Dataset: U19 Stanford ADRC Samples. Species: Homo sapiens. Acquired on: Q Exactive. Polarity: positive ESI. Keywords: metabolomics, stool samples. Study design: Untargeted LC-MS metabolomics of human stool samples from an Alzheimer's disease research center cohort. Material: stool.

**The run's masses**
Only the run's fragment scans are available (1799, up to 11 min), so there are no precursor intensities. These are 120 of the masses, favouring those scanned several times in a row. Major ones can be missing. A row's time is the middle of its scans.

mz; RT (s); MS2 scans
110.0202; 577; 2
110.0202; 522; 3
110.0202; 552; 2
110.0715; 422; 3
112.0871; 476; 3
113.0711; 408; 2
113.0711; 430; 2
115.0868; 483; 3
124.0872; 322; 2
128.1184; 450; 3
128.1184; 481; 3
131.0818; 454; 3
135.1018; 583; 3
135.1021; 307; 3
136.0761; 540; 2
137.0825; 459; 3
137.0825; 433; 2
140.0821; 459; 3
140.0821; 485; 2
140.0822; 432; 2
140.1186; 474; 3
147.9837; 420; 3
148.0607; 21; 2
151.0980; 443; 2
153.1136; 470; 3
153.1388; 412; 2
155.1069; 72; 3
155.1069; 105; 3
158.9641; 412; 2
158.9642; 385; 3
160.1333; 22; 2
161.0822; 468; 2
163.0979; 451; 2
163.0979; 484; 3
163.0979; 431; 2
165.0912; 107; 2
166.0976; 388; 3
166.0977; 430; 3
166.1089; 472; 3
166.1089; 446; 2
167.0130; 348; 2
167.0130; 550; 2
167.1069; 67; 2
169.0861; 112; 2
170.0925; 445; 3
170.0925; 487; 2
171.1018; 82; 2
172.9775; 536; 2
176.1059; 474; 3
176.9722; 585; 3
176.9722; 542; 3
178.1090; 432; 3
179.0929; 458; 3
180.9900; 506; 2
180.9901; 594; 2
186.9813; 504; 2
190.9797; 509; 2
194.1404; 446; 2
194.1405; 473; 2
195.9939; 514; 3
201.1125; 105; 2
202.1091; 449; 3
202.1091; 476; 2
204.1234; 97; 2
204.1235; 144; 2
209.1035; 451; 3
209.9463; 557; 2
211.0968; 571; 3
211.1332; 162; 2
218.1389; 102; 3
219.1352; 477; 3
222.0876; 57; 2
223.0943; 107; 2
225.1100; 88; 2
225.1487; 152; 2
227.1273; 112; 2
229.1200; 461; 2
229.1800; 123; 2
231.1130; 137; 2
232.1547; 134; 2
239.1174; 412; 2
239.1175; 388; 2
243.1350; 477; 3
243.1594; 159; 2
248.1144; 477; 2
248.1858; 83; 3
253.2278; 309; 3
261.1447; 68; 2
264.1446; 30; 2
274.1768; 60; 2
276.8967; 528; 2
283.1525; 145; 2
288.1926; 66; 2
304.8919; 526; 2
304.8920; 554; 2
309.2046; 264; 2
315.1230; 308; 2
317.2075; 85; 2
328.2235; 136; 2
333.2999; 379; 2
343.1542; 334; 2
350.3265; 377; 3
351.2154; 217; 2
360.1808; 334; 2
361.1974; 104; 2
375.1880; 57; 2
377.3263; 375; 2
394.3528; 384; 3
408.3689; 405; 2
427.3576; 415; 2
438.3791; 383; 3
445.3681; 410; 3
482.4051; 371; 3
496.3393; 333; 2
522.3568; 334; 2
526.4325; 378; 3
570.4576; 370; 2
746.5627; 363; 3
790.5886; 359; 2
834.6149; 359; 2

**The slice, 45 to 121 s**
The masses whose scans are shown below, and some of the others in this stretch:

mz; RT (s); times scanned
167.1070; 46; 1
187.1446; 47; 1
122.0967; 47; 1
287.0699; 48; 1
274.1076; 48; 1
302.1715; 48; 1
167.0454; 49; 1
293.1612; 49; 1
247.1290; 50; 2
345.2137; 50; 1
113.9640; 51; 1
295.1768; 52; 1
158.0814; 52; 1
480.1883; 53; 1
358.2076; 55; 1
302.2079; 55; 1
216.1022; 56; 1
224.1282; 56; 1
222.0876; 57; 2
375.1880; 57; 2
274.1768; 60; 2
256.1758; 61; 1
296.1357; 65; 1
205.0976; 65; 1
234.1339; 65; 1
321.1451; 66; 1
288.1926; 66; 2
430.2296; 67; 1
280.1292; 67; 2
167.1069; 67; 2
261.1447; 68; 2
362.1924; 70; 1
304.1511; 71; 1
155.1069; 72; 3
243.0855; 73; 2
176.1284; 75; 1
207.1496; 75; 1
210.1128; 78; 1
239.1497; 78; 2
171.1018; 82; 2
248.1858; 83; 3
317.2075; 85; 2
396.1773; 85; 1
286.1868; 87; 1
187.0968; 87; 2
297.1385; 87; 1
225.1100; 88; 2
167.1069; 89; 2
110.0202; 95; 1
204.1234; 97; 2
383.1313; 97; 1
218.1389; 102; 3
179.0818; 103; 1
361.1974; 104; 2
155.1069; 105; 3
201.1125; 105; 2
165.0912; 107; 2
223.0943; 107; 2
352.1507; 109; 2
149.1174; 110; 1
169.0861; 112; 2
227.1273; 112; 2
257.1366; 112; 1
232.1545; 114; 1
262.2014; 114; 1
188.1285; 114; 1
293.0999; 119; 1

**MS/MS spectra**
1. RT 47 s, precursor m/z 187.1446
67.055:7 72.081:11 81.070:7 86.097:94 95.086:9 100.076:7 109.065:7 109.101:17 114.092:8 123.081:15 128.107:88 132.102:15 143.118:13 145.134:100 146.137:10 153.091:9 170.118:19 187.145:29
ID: Ion formula C9H19N2O2+; adduct and structure open. Estimated probability 1.00.
Peak assignments: 67.055 = C5H7+ (loss of C4H12N2O2); 72.081 = C4H10N+ (loss of C5H9NO2); 81.070 = C6H9+ (loss of C3H10N2O2); 86.097 = C5H12N+ (loss of C4H7NO2); 95.086 = C7H11+ (loss of C2H8N2O2); 100.076 = C5H10NO+ (loss of C4H9NO); 109.065 = C7H9O+; 109.101 = C8H13+ (loss of CH6N2O2); 114.092 = C6H12NO+ (loss of C3H7NO); 123.081 = C8H11O+; 128.107 = C7H14NO+ (loss of C2H5NO); 132.102 = C6H14NO2+ (loss of C3H5N); 143.118 = C7H15N2O+ (loss of C2H4O); 145.134 = C7H17N2O+ (loss of C2H2O); 170.118 = C9H16NO2+ (loss of NH3); 187.145 = precursor

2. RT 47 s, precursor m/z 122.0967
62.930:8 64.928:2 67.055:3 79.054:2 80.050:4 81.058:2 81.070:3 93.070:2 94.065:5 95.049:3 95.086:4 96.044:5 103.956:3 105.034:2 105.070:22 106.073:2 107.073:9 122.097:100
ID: Likely formula C8H11N ([M+H]+, ion C8H12N+). Estimated probability 1.00.
Chance of each structure for C8H11N [M+H]+: 2,3-Xylidine, Cc1cccc(N)c1C, p=7%; 2,6-Xylidine, Cc1cccc(C)c1N, p=5%; 2,5-Xylidine, Cc1ccc(C)c(N)c1, p=5%; other, p=83%
Peak assignments: 67.055 = C5H7+ (loss of C3H5N); 79.054 = C6H7+ (loss of C2H5N); 80.050 = C5H6N+ (loss of C3H6); 81.070 = C6H9+ (loss of C2H3N); 93.070 = C7H9+ (loss of CH3N); 94.065 = C6H8N+ (loss of C2H4); 95.086 = C7H11+ (loss of HCN); 105.070 = C8H9+ (loss of NH3); 107.073 = C7H9N+•; 122.097 = precursor

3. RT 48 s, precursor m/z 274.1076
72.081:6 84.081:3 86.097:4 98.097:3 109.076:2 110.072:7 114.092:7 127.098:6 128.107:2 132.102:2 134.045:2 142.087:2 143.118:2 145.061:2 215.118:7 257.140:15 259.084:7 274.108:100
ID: By mass alone: 143.118 C7H15N2O+, 142.087 C7H12NO2+, 132.102 C6H14NO2+, 127.098 C5H11N4+, 110.072 C5H8N3+, 109.076 C6H9N2+, 86.097 C5H12N+, 84.081 C5H10N+, 72.081 C4H10N+. Possible markers: 110.072 (histidine immonium), 86.097 (leucine or isoleucine immonium), 84.081 (lysine or pipecolate immonium). No formula scored well. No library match.

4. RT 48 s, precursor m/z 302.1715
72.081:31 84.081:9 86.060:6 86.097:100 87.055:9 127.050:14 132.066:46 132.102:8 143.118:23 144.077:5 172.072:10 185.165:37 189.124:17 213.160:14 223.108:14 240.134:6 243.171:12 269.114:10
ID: Likely formula C13H23N3O5 ([M+H]+, ion C13H24N3O5+). Estimated probability 0.92.
Chance of each structure for C13H23N3O5 [M+H]+: CCC(C)C(NC(=O)CN)C(=O)N1CC(O)CC1C(=O)O (in silico), p=15%; CC(C)CC(NC(=O)CN)C(=O)N1CC(O)CC1C(=O)O, p=13%; other, p=72%
Peak assignments: 72.081 = C4H10N+; 84.081 = C5H10N+; 86.060 = C4H8NO+; 86.097 = C5H12N+; 87.055 = C3H7N2O+; 127.050 = C5H7N2O2+ (loss of C8H17NO3); 132.066 = C5H10NO3+ (loss of C8H14N2O2); 132.102 = C6H14NO2+ (loss of C7H10N2O3); 143.118 = C7H15N2O+ (loss of C6H9NO4); 144.077 = C5H10N3O2+ (loss of C8H14O3); 172.072 = C6H10N3O3+ (loss of C7H14O2); 185.165 = C10H21N2O+ (loss of C3H3NO4); 189.124 = C8H17N2O3+ (loss of C5H7NO2); 213.160 = C11H21N2O2+ (loss of C2H3NO3); 223.108 = C11H15N2O3+; 240.134 = C11H18N3O3+ (loss of C2H6O2); 243.171 = C12H23N2O3+ (loss of CHNO2)

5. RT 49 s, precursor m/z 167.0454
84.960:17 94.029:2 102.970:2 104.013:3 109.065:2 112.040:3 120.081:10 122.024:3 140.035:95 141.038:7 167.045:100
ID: Likely formula C7H6N2O3 ([M+H]+, ion C7H7N2O3+). Estimated probability 0.97.
Chance of each structure for C7H6N2O3 [M+H]+: 6-carbamoylpyridine-2-carboxylic acid, NC(=O)c1cccc(C(=O)O)n1, p=12%; 2-carbamoylpyridine-4-carboxylic acid, NC(=O)c1cc(C(=O)O)ccn1, p=8%; other, p=80%
Peak assignments: 140.035 = C6H6NO3+ (loss of HCN); 167.045 = precursor

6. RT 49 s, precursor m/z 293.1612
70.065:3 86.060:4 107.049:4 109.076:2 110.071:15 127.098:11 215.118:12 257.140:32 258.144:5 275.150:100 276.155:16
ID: Formula C14H20N4O3 ([M+H]+), rings plus double bonds: 7. No structure assigned.
Peak assignments: 110.071 = C5H8N3+ (loss of C9H13NO3); 127.098 = C5H11N4+ (loss of C9H10O3); 215.118 = C13H15N2O+ (loss of CH6N2O2); 257.140 = C14H17N4O+ (loss of 2 H2O); 275.150 = C14H19N4O2+ (loss of H2O)

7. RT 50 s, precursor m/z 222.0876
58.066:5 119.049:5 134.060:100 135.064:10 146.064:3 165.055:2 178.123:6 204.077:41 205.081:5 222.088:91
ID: Ion formula C10H12N3O3+; adduct and structure open. Estimated probability 0.94.
Chance of each structure for C10H11N3O3 [M+H]+: phorbatopsin B, NC1=NC(=O)C(C(O)c2ccc(O)cc2)N1, p=17%; CN1C(=Cc2ccc(CO)o2)C(=O)N=C1N (in silico), p=3%; other, p=80%
Peak assignments: 58.066 = C3H8N+ (loss of C7H4N2O3); 119.049 = C8H7O+ (loss of C2H5N3O2); 134.060 = C8H8NO+ (loss of C2H4N2O2); 204.077 = C10H10N3O2+ (loss of H2O); 222.088 = precursor

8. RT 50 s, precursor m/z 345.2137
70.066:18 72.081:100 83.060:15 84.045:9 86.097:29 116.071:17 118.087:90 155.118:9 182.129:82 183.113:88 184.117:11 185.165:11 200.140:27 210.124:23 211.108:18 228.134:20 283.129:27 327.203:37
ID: Likely formula C15H28N4O5 ([M+H]+, ion C15H29N4O5+). Estimated probability 0.99.
Chance of each structure for C15H28N4O5 [M+H]+: Gln-Val-Val, CC(C)C(NC(=O)C(NC(=O)C(N)CCC(N)=O)C(C)C)C(=O)O, p=24%; other, p=76%
Peak assignments: 70.066 = C4H8N+; 72.081 = C4H10N+; 83.060 = C4H7N2+; 84.045 = C4H6NO+; 86.097 = C5H12N+; 116.071 = C5H10NO2+; 118.087 = C5H12NO2+; 155.118 = C8H15N2O+ (loss of C7H14N2O4); 182.129 = C9H16N3O+ (loss of C6H13NO4); 183.113 = C9H15N2O2+ (loss of C6H14N2O3); 185.165 = C10H21N2O+ (loss of C5H8N2O4); 200.140 = C9H18N3O2+ (loss of C6H11NO3); 210.124 = C10H16N3O2+ (loss of C5H13NO3); 211.108 = C10H15N2O3+ (loss of C5H14N2O2); 228.134 = C10H18N3O3+ (loss of C5H11NO2); 327.203 = C15H27N4O4+ (loss of H2O)

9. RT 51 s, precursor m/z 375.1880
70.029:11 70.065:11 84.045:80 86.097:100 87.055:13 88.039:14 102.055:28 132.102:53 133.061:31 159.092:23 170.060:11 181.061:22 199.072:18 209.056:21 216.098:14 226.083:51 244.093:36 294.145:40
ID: Likely formula C15H26N4O7 ([M+H]+, ion C15H27N4O7+). Estimated probability 0.96.
Peak assignments: 70.029 = C3H4NO+; 70.065 = C4H8N+; 84.045 = C4H6NO+; 86.097 = C5H12N+; 87.055 = C3H7N2O+; 88.039 = C3H6NO2+; 102.055 = C4H8NO2+; 132.102 = C6H14NO2+; 133.061 = C4H9N2O3+; 159.092 = C10H11N2+; 170.060 = C11H8NO+; 181.061 = C8H9N2O3+ (loss of C7H18N2O4); 199.072 = C8H11N2O4+ (loss of C7H16N2O3); 216.098 = C8H14N3O4+ (loss of C7H13NO3); 226.083 = C9H12N3O4+ (loss of C6H15NO3); 244.093 = C9H14N3O5+ (loss of C6H13NO2); 294.145 = C14H20N3O4+

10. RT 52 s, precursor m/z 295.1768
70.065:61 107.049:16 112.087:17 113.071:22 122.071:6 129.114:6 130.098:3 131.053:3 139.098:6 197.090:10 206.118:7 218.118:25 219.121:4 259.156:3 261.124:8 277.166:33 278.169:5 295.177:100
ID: Best formula C14H22N4O3 as [M+H]+; not identified further.
Peak assignments: 70.065 = C4H8N+; 107.049 = C7H7O+ (loss of C7H16N4O2); 112.087 = C5H10N3+ (loss of C9H13NO3); 113.071 = C5H9N2O+ (loss of C9H14N2O2); 122.071 = C6H8N3+ (loss of C8H15NO3); 129.114 = C5H13N4+ (loss of C9H10O3); 130.098 = C5H12N3O+ (loss of C9H11NO2); 139.098 = C6H11N4+ (loss of C8H12O3); 206.118 = C12H16NO2+ (loss of C2H7N3O); 218.118 = C13H16NO2+ (loss of CH7N3O); 259.156 = C14H19N4O+ (loss of 2 H2O); 277.166 = C14H21N4O2+ (loss of H2O); 295.177 = precursor

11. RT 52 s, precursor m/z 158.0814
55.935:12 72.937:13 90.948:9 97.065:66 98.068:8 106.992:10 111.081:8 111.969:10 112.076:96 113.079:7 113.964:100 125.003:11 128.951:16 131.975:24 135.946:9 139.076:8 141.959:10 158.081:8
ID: Likely formula C7H11NO3 ([M+H]+, ion C7H12NO3+). Much of the strong signal is not assigned to this ion.

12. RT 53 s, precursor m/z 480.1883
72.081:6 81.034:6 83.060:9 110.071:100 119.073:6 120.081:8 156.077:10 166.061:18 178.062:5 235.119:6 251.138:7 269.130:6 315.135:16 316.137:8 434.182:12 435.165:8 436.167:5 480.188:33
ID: Likely formula C24H25N5O6 ([M+H]+, ion C24H26N5O6+). Estimated probability 0.90.
Chance of each structure for C24H25N5O6 [M+H]+: NC1Cc2ccc(O)c(c2)Oc2ccc(cc2)CC(C(=O)O)NC(=O)C(Cc2cnc[nH]2)NC1=O (in silico), p=12%; other, p=88%
Peak assignments: 72.081 = C4H10N+; 81.034 = C5H5O+; 83.060 = C4H7N2+; 110.071 = C5H8N3+; 120.081 = C8H10N+; 156.077 = C6H10N3O2+; 166.061 = C7H8N3O2+; 178.062 = C8H8N3O2+; 235.119 = C11H15N4O2+; 269.130 = C16H17N2O2+; 315.135 = C17H19N2O4+ (loss of C7H7N3O2); 434.182 = C23H24N5O4+ (loss of CH2O2); 480.188 = precursor

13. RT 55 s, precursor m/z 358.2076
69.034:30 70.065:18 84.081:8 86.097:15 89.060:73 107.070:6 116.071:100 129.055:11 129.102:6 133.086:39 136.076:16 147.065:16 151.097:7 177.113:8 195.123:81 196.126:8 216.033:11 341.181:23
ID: Tentative composition C14H32NO9+. Estimated probability 0.81.
Peak assignments: 69.034 = C4H5O+; 89.060 = C4H9O2+; 107.070 = C4H11O3+; 129.055 = C6H9O3+; 133.086 = C6H13O3+; 147.065 = C6H11O4+; 151.097 = C6H15O4+; 177.113 = C8H17O4+ (loss of C6H15NO5); 195.123 = C8H19O5+ (loss of C6H13NO4); 341.181 = C14H29O9+ (loss of NH3)

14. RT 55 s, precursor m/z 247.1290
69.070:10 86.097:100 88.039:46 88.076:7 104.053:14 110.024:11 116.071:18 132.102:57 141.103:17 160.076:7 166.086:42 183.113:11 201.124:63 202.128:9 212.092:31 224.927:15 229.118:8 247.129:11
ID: Likely formula C10H18N2O5 ([M+H]+, ion C10H19N2O5+). Estimated probability 0.96.
Peak assignments: 69.070 = C5H9+ (loss of C5H10N2O5); 86.097 = C5H12N+ (loss of C5H7NO5); 88.039 = C3H6NO2+ (loss of C7H13NO3); 88.076 = C4H10NO+ (loss of C6H9NO4); 110.024 = C5H4NO2+; 116.071 = C5H10NO2+ (loss of C5H9NO3); 132.102 = C6H14NO2+ (loss of C4H5NO3); 141.103 = C7H13N2O+ (loss of C3H6O4); 166.086 = C9H12NO2+; 183.113 = C9H15N2O2+ (loss of CH2O2 + H2O); 201.124 = C9H17N2O3+ (loss of CH2O2); 212.092 = C10H14NO4+ (loss of H2O + NH3); 229.118 = C10H17N2O4+ (loss of H2O); 247.129 = precursor

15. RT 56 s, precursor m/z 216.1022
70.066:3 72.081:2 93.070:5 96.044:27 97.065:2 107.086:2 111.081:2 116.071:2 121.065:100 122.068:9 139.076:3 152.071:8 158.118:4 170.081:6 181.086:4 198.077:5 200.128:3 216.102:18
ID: Ion formula C13H14NO2+; adduct and structure open. Estimated probability 1.00.
Peak assignments: 93.070 = C7H9+ (loss of C6H5NO2); 96.044 = C5H6NO+ (loss of C8H8O); 121.065 = C8H9O+ (loss of C5H5NO); 152.071 = C8H10NO2+ (loss of C5H4); 216.102 = precursor

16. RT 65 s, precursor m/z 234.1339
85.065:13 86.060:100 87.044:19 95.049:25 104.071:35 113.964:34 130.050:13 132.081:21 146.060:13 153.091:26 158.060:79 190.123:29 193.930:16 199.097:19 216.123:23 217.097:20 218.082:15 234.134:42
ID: [M+H]+ of C10H19NO5; a weak lead is Hopantenic acid, CC(C)(CO)C(O)C(=O)NCCCC(=O)O or something close to it. Estimated probability 0.60.
Chance of each structure for C10H19NO5 [M+H]+: Hopantenic acid, CC(C)(CO)C(O)C(=O)NCCCC(=O)O, p=25%; other, p=75%
Peak assignments: 85.065 = C5H9O+ (loss of C5H11NO4); 86.060 = C4H8NO+ (loss of C6H12O4); 87.044 = C4H7O2+ (loss of C6H13NO3); 95.049 = C6H7O+; 104.071 = C4H10NO2+ (loss of C6H10O3); 130.050 = C5H8NO3+ (loss of C5H12O2); 132.081 = C9H10N+; 146.060 = C9H8NO+; 153.091 = C9H13O2+; 199.097 = C10H15O4+ (loss of H2O + NH3); 216.123 = C10H18NO4+ (loss of H2O); 234.134 = precursor

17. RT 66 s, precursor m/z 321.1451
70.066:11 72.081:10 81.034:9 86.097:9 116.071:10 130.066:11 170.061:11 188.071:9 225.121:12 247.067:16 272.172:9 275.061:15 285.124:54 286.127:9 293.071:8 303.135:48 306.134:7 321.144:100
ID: Tentative composition C16H21N2O5+. Estimated probability 0.85.
Peak assignments: 70.066 = C4H8N+; 72.081 = C4H10N+; 81.034 = C5H5O+; 86.097 = C5H12N+; 116.071 = C5H10NO2+; 130.066 = C9H8N+ (loss of C7H13NO5); 170.061 = C11H8NO+ (loss of C5H13NO4); 188.071 = C11H10NO2+ (loss of C5H11NO3); 285.124 = C16H17N2O3+ (loss of 2 H2O); 303.135 = C16H19N2O4+ (loss of H2O); 321.144 = precursor

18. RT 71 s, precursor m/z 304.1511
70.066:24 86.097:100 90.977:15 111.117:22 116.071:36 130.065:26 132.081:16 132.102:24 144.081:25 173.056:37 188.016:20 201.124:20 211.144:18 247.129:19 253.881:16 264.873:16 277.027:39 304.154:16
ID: Likely formula C12H21N3O6 ([M+H]+, ion C12H22N3O6+). A better scan would help confirm this. Estimated probability 0.79.
Chance of each structure for C12H21N3O6 [M+H]+: Gly-Asp-Leu, CC(C)CC(NC(=O)C(CC(=O)O)NC(=O)CN)C(=O)O, p=8%; Gly-Asp-Ile, CCC(C)C(NC(=O)C(CC(=O)O)NC(=O)CN)C(=O)O, p=8%; other, p=84%
Peak assignments: 70.066 = C4H8N+; 86.097 = C5H12N+; 111.117 = C8H15+ (loss of C4H7N3O6); 116.071 = C5H10NO2+ (loss of C7H12N2O4); 130.065 = C9H8N+; 132.081 = C9H10N+; 132.102 = C6H14NO2+ (loss of C6H8N2O4); 144.081 = C10H10N+; 173.056 = C6H9N2O4+ (loss of C6H13NO2); 201.124 = C9H17N2O3+ (loss of C3H5NO3); 211.144 = C11H19N2O2+ (loss of CH3NO4); 247.129 = C10H19N2O5+ (loss of C2H3NO); 304.154 = precursor

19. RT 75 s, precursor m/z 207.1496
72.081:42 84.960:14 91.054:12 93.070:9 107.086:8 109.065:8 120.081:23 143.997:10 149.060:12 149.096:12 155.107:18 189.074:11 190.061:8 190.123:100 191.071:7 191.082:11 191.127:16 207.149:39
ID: Likely formula C12H18N2O ([M+H]+, ion C12H19N2O+). A better scan would help confirm this. Estimated probability 0.93.
Chance of each structure for C12H18N2O [M+H]+: N-(4-aminobutyl)-2-phenylacetamide, NCCCCNC(=O)Cc1ccccc1 (in silico), p=20%; other, p=80%
Peak assignments: 72.081 = C4H10N+ (loss of C8H9NO); 91.054 = C7H7+ (loss of C5H12N2O); 93.070 = C7H9+ (loss of C5H10N2O); 107.086 = C8H11+ (loss of C4H8N2O); 109.065 = C7H9O+ (loss of C5H10N2); 120.081 = C8H10N+ (loss of C4H9NO); 149.096 = C10H13O+ (loss of C2H6N2); 190.123 = C12H16NO+ (loss of NH3); 207.149 = precursor

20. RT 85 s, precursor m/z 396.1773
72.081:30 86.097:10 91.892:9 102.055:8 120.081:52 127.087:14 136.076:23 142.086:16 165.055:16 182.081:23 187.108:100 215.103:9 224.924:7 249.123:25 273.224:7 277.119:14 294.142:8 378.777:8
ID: [M+H]+ of C18H25N3O7; a weak lead is Asp-Val-Tyr, CC(C)C(NC(=O)C(N)CC(=O)O)C(=O)NC(Cc1ccc(O)cc1)C(=O)O or something close to it. Estimated probability 0.58.
Peak assignments: 72.081 = C4H10N+; 86.097 = C5H12N+; 102.055 = C4H8NO2+; 120.081 = C8H10N+; 127.087 = C6H11N2O+; 136.076 = C8H10NO+; 142.086 = C7H12NO2+; 165.055 = C9H9O3+; 182.081 = C9H12NO3+; 187.108 = C8H15N2O3+; 215.103 = C9H15N2O4+ (loss of C9H11NO3); 249.123 = C13H17N2O3+ (loss of C5H9NO4); 277.119 = C14H17N2O4+ (loss of C4H9NO3)

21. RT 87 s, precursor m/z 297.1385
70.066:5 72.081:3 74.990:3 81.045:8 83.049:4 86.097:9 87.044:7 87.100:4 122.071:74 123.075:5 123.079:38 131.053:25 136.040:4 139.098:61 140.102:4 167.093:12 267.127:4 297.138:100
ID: By mass alone: 167.093 C7H11N4O+, 139.098 C6H11N4+, 122.071 C6H8N3+, 87.044 C4H7O2+, 86.097 C5H12N+, 83.049 C5H7O+, 81.045 C4H5N2+, 70.066 C4H8N+. Tentative formulas, best first: C13H21N4O2S+, score 0.40. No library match.

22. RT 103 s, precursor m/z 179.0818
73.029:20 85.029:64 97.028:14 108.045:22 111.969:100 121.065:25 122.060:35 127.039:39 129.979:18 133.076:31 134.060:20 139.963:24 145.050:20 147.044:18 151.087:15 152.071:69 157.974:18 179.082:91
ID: Precursor loses HCN to 152.071, CO to 151.087, CH3NO to 134.060, CH2O2 to 133.076. By mass alone: 152.071 C8H10NO2+, 151.087 C8H11N2O+, 133.076 C8H9N2+, 122.060 C7H8NO+, 121.065 C8H9O+, 108.045 C6H6NO+, 97.028 C5H5O2+, 85.029 C4H5O2+, 73.029 C3H5O2+. No formula scored well. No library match.

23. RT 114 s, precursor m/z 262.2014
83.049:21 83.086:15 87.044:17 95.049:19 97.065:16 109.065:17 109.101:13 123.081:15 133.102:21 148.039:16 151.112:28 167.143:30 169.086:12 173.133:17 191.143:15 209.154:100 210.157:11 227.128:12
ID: Tentative composition C13H28NO4+. Estimated probability 0.89.
Peak assignments: 83.049 = C5H7O+; 83.086 = C6H11+ (loss of C7H17NO4); 87.044 = C4H7O2+ (loss of C9H21NO2); 95.049 = C6H7O+; 97.065 = C6H9O+; 109.065 = C7H9O+; 109.101 = C8H13+; 123.081 = C8H11O+; 133.102 = C10H13+; 151.112 = C10H15O+; 167.143 = C11H19O+; 173.133 = C13H17+; 191.143 = C13H19O+; 209.154 = C13H21O2+ (loss of 2 H2O + NH3)

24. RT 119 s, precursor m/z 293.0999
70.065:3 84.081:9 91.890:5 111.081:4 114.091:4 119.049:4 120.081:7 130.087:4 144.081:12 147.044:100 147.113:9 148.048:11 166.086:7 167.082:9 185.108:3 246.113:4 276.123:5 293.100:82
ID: Tentative composition C13H18NaO6+. Another ion of the same compound would help confirm this. Estimated probability 0.65.
Peak assignments: 111.081 = C7H11O+ (loss of C6H7NaO5); 147.044 = C9H7O2+; 293.100 = precursor

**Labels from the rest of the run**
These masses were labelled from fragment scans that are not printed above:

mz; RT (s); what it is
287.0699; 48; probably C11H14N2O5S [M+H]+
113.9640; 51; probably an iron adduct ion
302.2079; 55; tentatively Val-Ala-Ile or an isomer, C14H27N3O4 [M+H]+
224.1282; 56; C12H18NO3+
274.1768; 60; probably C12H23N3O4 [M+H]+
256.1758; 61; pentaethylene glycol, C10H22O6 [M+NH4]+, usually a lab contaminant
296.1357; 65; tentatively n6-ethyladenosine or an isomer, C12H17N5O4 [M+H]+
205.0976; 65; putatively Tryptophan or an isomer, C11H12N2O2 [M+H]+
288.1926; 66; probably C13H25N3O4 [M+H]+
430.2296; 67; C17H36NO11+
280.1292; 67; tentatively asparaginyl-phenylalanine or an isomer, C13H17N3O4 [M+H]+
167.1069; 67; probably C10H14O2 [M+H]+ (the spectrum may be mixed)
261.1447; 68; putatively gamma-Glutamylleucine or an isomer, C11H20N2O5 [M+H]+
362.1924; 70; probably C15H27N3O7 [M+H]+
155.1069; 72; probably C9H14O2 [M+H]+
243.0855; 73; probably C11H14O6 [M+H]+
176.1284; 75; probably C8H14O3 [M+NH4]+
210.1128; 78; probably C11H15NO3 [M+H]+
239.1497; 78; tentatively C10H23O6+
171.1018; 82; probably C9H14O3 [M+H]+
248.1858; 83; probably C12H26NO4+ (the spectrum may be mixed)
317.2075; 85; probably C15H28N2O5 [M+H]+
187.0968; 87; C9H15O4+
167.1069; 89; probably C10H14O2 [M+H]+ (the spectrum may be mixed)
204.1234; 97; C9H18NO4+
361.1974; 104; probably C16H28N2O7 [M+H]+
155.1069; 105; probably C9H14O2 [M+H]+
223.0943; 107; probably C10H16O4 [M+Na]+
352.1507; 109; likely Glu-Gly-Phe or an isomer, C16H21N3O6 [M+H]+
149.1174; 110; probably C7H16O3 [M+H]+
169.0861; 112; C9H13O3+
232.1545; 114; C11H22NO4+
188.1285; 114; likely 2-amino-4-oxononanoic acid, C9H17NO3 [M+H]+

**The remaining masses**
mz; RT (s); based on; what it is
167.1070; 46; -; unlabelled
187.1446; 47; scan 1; C9H19N2O2+
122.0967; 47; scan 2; probably C8H11N [M+H]+
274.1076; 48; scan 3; unlabelled
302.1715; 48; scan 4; probably C13H23N3O5 [M+H]+
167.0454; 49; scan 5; probably C7H6N2O3 [M+H]+
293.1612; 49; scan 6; probably C14H20N4O3 [M+H]+
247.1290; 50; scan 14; probably C10H18N2O5 [M+H]+
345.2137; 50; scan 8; probably C15H28N4O5 [M+H]+
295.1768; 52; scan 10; probably C14H22N4O3 [M+H]+
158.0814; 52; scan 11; probably C7H11NO3 [M+H]+ (the spectrum may be mixed)
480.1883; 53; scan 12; probably C24H25N5O6 [M+H]+
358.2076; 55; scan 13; tentatively C14H32NO9+
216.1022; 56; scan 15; C13H14NO2+
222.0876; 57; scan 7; C10H12N3O3+
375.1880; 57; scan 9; probably C15H26N4O7 [M+H]+
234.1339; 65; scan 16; tentatively Hopantenic acid or an isomer, C10H19NO5 [M+H]+
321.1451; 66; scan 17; tentatively C16H21N2O5+
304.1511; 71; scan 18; probably C12H21N3O6 [M+H]+
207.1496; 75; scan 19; probably C12H18N2O [M+H]+
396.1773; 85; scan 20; tentatively Asp-Val-Tyr or an isomer, C18H25N3O7 [M+H]+
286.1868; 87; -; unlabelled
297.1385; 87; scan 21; unlabelled
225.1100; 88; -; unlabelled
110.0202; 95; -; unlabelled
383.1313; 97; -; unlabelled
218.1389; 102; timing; probably [M+NH4]+ of the molecule that gives 223.0943 (C10H16O4)
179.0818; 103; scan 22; unlabelled
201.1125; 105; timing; probably [M+H]+ of the molecule that gives 223.0943 (C10H16O4)
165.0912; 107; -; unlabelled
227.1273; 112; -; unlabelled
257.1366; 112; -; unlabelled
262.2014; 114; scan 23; tentatively C13H28NO4+
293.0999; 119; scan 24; tentatively C13H18NaO6+

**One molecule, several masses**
- At 107 s, 3 masses probably come from one molecule, C10H16O4: 223.0943 [M+Na]+, 201.1125 [M+H]+ and 218.1389 [M+NH4]+.